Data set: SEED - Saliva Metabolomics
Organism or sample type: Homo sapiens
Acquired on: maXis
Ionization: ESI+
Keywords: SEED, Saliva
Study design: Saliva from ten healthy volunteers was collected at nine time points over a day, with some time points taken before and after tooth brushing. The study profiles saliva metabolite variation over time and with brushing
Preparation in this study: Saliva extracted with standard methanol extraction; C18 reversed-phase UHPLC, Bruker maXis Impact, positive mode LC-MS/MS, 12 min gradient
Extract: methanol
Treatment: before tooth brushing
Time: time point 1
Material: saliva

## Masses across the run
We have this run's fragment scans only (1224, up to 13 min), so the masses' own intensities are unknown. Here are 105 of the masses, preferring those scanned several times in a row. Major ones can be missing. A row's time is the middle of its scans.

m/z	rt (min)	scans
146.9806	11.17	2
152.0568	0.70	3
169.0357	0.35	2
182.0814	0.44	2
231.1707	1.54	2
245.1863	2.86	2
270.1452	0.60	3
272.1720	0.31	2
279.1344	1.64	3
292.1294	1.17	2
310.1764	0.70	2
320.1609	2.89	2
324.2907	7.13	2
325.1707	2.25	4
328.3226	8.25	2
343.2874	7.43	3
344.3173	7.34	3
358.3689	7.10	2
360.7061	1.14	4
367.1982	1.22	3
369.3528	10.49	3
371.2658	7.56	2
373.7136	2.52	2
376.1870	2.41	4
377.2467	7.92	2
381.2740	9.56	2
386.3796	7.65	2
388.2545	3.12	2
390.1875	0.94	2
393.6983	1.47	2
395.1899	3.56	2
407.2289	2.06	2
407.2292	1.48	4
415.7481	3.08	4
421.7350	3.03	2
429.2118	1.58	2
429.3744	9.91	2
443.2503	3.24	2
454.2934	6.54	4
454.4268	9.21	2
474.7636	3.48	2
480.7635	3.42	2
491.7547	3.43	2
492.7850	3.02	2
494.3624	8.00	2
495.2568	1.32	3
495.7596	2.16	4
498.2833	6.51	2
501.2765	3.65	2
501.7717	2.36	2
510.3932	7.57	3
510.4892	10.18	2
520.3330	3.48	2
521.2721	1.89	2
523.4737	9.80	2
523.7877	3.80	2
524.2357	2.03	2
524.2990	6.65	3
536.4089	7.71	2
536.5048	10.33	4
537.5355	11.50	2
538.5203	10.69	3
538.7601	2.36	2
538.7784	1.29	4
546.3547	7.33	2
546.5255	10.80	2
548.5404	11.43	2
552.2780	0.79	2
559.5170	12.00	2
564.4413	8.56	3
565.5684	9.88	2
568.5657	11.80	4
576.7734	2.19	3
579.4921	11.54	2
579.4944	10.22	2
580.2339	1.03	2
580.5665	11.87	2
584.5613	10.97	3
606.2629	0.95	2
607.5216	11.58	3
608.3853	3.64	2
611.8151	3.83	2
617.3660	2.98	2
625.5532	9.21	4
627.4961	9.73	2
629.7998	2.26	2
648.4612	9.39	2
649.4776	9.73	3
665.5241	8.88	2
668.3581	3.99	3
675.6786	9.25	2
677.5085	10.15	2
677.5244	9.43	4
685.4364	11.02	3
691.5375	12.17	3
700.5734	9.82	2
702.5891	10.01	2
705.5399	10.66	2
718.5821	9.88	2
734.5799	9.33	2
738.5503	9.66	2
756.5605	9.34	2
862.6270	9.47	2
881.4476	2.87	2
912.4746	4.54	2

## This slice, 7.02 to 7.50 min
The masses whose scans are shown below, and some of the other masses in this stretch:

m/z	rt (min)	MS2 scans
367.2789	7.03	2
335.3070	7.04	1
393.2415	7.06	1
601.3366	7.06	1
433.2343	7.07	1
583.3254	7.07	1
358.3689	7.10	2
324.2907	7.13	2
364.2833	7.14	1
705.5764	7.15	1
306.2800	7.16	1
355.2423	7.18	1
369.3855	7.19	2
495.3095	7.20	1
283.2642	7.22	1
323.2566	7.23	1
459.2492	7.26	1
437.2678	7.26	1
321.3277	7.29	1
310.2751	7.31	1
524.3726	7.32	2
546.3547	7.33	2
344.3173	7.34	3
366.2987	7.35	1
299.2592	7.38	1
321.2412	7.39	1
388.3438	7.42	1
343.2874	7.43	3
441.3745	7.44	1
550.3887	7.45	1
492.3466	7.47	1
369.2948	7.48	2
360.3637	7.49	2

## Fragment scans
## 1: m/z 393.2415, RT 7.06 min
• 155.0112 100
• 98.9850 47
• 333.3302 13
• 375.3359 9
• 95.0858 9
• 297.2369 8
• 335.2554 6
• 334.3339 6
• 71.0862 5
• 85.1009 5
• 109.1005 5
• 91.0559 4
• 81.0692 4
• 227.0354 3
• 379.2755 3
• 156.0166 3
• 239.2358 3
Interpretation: Ion formula C19H38O6P+; adduct and structure open. This scan alone may not settle the call. Estimated probability 0.93.
Peak assignments:
m/z 155.0112 C3H8O5P+
m/z 98.9850 H4O4P+
m/z 95.0858 C7H11+
m/z 85.1009 C6H13+
m/z 81.0692 C6H9+
m/z 71.0862 C5H11+

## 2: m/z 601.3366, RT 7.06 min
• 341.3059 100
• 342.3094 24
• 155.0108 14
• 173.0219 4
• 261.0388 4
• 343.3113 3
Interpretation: Likely the lipid LPI 18:0 (C27H53O12P, [M+H]+). Estimated probability 0.78.
Peak assignments:
m/z 341.3059 C21H41O3+
m/z 155.0108 C3H8O5P+

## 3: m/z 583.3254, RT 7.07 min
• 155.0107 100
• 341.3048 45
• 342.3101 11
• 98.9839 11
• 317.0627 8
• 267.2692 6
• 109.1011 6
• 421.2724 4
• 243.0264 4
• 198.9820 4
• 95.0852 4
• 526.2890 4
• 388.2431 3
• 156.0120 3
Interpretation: Likely the lipid LPI 18:0 (C27H53O12P, [M+H-H2O]+). Estimated probability 0.77.
Peak assignments:
m/z 421.2724 C21H42O6P+
m/z 341.3048 C21H41O3+
m/z 267.2692 C18H35O+
m/z 243.0264 C6H12O8P+
m/z 155.0107 C3H8O5P+
m/z 109.1011 C8H13+
m/z 98.9839 H4O4P+

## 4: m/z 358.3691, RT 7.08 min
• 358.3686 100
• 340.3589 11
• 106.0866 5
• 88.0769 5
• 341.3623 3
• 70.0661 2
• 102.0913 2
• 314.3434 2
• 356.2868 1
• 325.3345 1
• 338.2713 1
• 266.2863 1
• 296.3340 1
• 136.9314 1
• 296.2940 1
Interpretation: Ion formula C22H48NO2+; adduct and structure open. Estimated probability 1.00.
Peak assignments:
m/z 358.3686 precursor
m/z 340.3589 C22H46NO+
m/z 314.3434 C20H44NO+

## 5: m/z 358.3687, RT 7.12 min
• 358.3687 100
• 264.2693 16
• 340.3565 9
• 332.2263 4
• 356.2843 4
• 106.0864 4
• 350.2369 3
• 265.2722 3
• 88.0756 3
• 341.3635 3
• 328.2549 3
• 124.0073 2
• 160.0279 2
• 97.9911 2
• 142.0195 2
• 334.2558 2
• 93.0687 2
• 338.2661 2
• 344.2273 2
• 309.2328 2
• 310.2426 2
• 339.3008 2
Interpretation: Tentative composition C22H48NO2+.

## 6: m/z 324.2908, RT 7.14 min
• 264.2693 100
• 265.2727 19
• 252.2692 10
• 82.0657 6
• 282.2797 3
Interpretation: Ion formula C20H38NO2+; adduct and structure open. Estimated probability 1.00.
Peak assignments:
m/z 264.2693 C18H34N+
m/z 252.2692 C17H34N+
m/z 82.0657 C5H8N+

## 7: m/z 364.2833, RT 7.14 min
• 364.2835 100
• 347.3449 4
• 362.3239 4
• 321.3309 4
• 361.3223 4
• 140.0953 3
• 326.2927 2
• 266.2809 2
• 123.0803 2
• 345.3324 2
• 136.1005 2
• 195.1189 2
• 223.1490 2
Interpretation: Ion formula C20H39NNaO3+; adduct and structure open. Another ion of the same compound would help confirm this.

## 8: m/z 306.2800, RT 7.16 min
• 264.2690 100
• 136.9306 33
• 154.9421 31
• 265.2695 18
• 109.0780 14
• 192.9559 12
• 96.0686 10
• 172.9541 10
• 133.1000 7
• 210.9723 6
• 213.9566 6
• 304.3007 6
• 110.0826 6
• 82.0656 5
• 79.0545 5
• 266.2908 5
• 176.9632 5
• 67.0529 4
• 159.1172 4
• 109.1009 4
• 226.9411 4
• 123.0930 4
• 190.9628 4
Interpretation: Tentative composition C20H36NO+. Some main peaks are unassigned, so the spectrum may be mixed.

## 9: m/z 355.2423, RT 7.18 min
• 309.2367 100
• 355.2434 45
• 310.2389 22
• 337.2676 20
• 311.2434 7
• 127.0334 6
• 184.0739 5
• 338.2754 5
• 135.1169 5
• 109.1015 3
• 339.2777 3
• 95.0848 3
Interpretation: Losses from the precursor: CH2O2 to 309.2367. Formula candidates: C19H35N2O2S+, score 0.43.

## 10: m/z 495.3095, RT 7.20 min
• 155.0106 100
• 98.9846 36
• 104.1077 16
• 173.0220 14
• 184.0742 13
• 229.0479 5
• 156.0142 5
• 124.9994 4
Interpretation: A weak lead: LPG O-18:2, C24H47O8P, [M+H]+. Estimated probability 0.57.
Peak assignments:
m/z 229.0479 C6H14O7P+
m/z 173.0220 C3H10O6P+
m/z 155.0106 C3H8O5P+
m/z 124.9994 C2H6O4P+
m/z 98.9846 H4O4P+

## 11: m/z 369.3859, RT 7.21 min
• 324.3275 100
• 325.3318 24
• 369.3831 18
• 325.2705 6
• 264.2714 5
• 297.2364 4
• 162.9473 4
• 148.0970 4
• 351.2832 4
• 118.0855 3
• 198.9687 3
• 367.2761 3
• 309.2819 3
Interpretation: [M+H]+ of C23H48N2O; probably Stearamidopropyl dimethylamine, CCCCCCCCCCCCCCCCCC(=O)NCCCN(C)C or a near isomer. This scan alone may not settle the call. Estimated probability 0.73.
Peak assignments:
m/z 369.3831 precursor
m/z 324.3275 C21H42NO+

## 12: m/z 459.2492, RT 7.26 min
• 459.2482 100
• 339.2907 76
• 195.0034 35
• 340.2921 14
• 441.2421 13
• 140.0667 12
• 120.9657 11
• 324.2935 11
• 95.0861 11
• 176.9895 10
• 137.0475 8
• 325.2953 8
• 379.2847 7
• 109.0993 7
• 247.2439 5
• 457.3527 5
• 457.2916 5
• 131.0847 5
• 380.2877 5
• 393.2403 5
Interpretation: Ion formula C21H41NaO7P+; adduct and structure open.

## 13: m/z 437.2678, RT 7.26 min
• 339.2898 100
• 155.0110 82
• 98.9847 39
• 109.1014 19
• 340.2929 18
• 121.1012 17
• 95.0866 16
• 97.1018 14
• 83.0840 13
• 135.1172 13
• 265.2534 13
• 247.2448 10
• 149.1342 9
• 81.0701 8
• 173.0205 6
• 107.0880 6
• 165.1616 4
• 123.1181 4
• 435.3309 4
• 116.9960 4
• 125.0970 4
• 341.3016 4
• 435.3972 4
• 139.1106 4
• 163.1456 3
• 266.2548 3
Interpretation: [M+H]+ of LPA 18:1, C21H41O7P; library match, given at the level the spectrum supports.
Peak assignments:
m/z 339.2898 C21H39O3+
m/z 265.2534 C18H33O+
m/z 155.0110 C3H8O5P+
m/z 135.1172 C10H15+
m/z 123.1181 C9H15+
m/z 121.1012 C9H13+
m/z 109.1014 C8H13+
m/z 98.9847 H4O4P+
m/z 97.1018 C7H13+
m/z 95.0866 C7H11+
m/z 81.0701 C6H9+

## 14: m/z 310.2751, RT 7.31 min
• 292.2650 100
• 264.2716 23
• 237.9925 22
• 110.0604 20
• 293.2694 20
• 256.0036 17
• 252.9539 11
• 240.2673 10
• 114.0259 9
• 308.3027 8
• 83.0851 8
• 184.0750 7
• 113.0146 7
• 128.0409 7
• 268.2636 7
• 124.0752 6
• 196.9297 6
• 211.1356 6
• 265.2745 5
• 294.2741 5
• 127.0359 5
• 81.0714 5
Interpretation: Ion formula C19H36NO2+; adduct and structure open. This scan alone may not settle the call. Estimated probability 0.94.
Peak assignments:
m/z 292.2650 C19H34NO+
m/z 268.2636 C17H34NO+
m/z 124.0752 C7H10NO+
m/z 110.0604 C6H8NO+
m/z 83.0851 C6H11+

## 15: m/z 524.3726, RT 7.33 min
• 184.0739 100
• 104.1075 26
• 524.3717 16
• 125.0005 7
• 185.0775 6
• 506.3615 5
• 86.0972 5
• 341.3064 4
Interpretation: LPC 18:0, C26H54NO7P, [M+H]+; lysophosphatidylcholine by its class-specific fragments.
Peak assignments:
m/z 524.3717 precursor
m/z 506.3615 C26H53NO6P+
m/z 341.3064 C21H41O3+
m/z 184.0739 C5H15NO4P+
m/z 125.0005 C2H6O4P+
m/z 104.1075 C5H14NO+
m/z 86.0972 C5H12N+

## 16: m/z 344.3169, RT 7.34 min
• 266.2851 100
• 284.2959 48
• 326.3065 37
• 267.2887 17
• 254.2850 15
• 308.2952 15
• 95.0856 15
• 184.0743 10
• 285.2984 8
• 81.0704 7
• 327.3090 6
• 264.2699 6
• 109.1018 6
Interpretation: A weak lead: Cer 20:0;O2, C20H41NO3, [M+H]+. Estimated probability 0.69.
Peak assignments:
m/z 326.3065 C20H40NO2+
m/z 308.2952 C20H38NO+
m/z 284.2959 C18H38NO+
m/z 266.2851 C18H36N+
m/z 264.2699 C18H34N+
m/z 254.2850 C17H36N+
m/z 109.1018 C8H13+
m/z 95.0856 C7H11+
m/z 81.0704 C6H9+

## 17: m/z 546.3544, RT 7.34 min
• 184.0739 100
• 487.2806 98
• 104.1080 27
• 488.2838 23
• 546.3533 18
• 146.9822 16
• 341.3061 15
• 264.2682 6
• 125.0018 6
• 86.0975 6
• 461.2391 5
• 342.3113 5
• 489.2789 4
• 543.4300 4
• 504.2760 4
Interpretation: Elutes with scan 15, and the two masses fit one molecule, C26H54NO7P, as [M+H]+ there and [M+Na]+ here. C26H54NO7P, [M+Na]+: LPC 18:0 or an isomer (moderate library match). The spectrum gives chain length, not branching or attachment site.
Peak assignments:
m/z 546.3533 precursor
m/z 487.2806 C23H45NaO7P+
m/z 341.3061 C21H41O3+
m/z 146.9822 C2H5NaO4P+
m/z 104.1080 C5H14NO+

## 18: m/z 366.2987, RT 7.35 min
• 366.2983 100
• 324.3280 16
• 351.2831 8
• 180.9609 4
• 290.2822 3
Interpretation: Comes out with scan 16, and together they fit one molecule, C20H41NO3, as [M+H]+ there and [M+Na]+ here. The ion is then C20H41NNaO3+.

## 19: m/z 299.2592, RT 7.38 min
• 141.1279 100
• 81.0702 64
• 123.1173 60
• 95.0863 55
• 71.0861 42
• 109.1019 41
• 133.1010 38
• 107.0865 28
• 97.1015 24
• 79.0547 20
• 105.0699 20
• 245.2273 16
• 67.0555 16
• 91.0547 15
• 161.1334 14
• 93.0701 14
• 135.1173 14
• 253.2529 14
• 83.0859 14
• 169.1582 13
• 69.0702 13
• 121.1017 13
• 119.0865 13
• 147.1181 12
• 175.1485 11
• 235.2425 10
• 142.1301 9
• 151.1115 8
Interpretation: Tentatively 10-Oxooctadecanoic acid, CCCCCCCCC(=O)CCCCCCCCC(=O)O (C18H34O3, [M+H]+). Estimated probability 0.65. Likely class: Fatty Acyls.
Structure candidates for C18H34O3 [M+H]+, most likely first:
10-Oxooctadecanoic acid, CCCCCCCCC(=O)CCCCCCCCC(=O)O (0.65)
not listed (0.35)
Peak assignments:
m/z 253.2529 C17H33O+
m/z 245.2273 C18H29+
m/z 235.2425 C17H31+
m/z 161.1334 C12H17+
m/z 151.1115 C10H15O+
m/z 147.1181 C11H15+
m/z 141.1279 C9H17O+
m/z 135.1173 C10H15+
m/z 133.1010 C10H13+
m/z 123.1173 C9H15+
m/z 121.1017 C9H13+
m/z 119.0865 C9H11+
m/z 109.1019 C8H13+
m/z 107.0865 C8H11+
m/z 105.0699 C8H9+
m/z 97.1015 C7H13+
m/z 95.0863 C7H11+
m/z 93.0701 C7H9+
m/z 91.0547 C7H7+
m/z 83.0859 C6H11+
m/z 81.0702 C6H9+
m/z 79.0547 C6H7+
m/z 71.0861 C5H11+
m/z 69.0702 C5H9+

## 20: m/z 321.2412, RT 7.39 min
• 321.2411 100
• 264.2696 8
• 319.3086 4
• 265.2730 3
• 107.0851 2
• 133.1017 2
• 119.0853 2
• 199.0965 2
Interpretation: Elutes with scan 19, and the two masses fit one molecule, C18H34O3, as [M+H]+ there and [M+Na]+ here. So this ion is probably C18H34NaO3+.

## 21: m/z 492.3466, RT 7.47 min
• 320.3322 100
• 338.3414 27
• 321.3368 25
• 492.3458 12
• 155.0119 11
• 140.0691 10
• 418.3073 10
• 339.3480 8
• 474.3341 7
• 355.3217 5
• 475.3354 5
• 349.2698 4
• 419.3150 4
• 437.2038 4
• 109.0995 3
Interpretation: Likely the lipid LPE O-20:2 (C25H50NO6P, [M+H]+). Estimated probability 0.87.
Peak assignments:
m/z 492.3458 precursor
m/z 474.3341 C25H49NO5P+
m/z 355.3217 C22H43O3+
m/z 338.3414 C22H44NO+
m/z 320.3322 C22H42N+
m/z 155.0119 C3H8O5P+

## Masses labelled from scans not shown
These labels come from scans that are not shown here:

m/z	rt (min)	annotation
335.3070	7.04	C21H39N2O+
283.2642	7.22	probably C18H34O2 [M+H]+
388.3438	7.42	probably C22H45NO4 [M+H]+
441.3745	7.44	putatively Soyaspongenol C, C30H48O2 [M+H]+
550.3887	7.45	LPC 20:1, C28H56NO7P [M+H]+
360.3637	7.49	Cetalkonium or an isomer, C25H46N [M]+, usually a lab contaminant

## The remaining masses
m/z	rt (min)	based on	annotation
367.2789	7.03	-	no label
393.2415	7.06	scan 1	probably C19H38O6P+
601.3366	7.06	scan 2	likely LPI 18:0, C27H53O12P [M+H]+
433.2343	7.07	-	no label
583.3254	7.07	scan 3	likely LPI 18:0, C27H53O12P [M+H-H2O]+
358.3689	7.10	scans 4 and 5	C22H48NO2+
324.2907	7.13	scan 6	C20H38NO2+
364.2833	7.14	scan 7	probably C20H39NNaO3+
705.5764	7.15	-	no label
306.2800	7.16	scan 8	tentatively C20H36NO+ (the spectrum may be mixed)
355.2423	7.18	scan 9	no label
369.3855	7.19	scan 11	likely Stearamidopropyl dimethylamine or an isomer, C23H48N2O [M+H]+, usually a lab contaminant
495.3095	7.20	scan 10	tentatively LPG O-18:2, C24H47O8P [M+H]+
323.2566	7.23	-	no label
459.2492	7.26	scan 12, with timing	probably [M+Na]+ of the molecule that gives 437.2678 (putatively LPA 18:1)
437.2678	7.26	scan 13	putatively LPA 18:1, C21H41O7P [M+H]+
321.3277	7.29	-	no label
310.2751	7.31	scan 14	probably C19H36NO2+
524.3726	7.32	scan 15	LPC 18:0, C26H54NO7P [M+H]+
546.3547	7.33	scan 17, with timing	probably [M+Na]+ of the molecule that gives 524.3726 (LPC 18:0)
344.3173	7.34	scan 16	tentatively Cer 20:0;O2, C20H41NO3 [M+H]+
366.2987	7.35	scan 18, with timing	probably [M+Na]+ of the molecule that gives 344.3173 (tentatively Cer 20:0;O2)
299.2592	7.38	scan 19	tentatively 10-Oxooctadecanoic acid, C18H34O3 [M+H]+
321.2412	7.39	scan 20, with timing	probably [M+Na]+ of the molecule that gives 299.2592 (tentatively 10-Oxooctadecanoic acid)
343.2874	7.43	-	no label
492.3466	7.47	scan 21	likely LPE O-20:2, C25H50NO6P [M+H]+
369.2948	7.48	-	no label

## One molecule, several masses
- At 7.26 min, 2 masses probably come from one molecule, putatively LPA 18:1 (C21H41O7P): 437.2678 [M+H]+ and 459.2492 [M+Na]+.
- At 7.32 min, 2 masses probably come from one molecule, LPC 18:0 (C26H54NO7P): 524.3726 [M+H]+ and 546.3547 [M+Na]+.
- At 7.34 min, 2 masses probably come from one molecule, tentatively Cer 20:0;O2 (C20H41NO3): 344.3173 [M+H]+ and 366.2987 [M+Na]+.
- At 7.38 min, 2 masses probably come from one molecule, tentatively 10-Oxooctadecanoic acid (C18H34O3): 299.2592 [M+H]+ and 321.2412 [M+Na]+.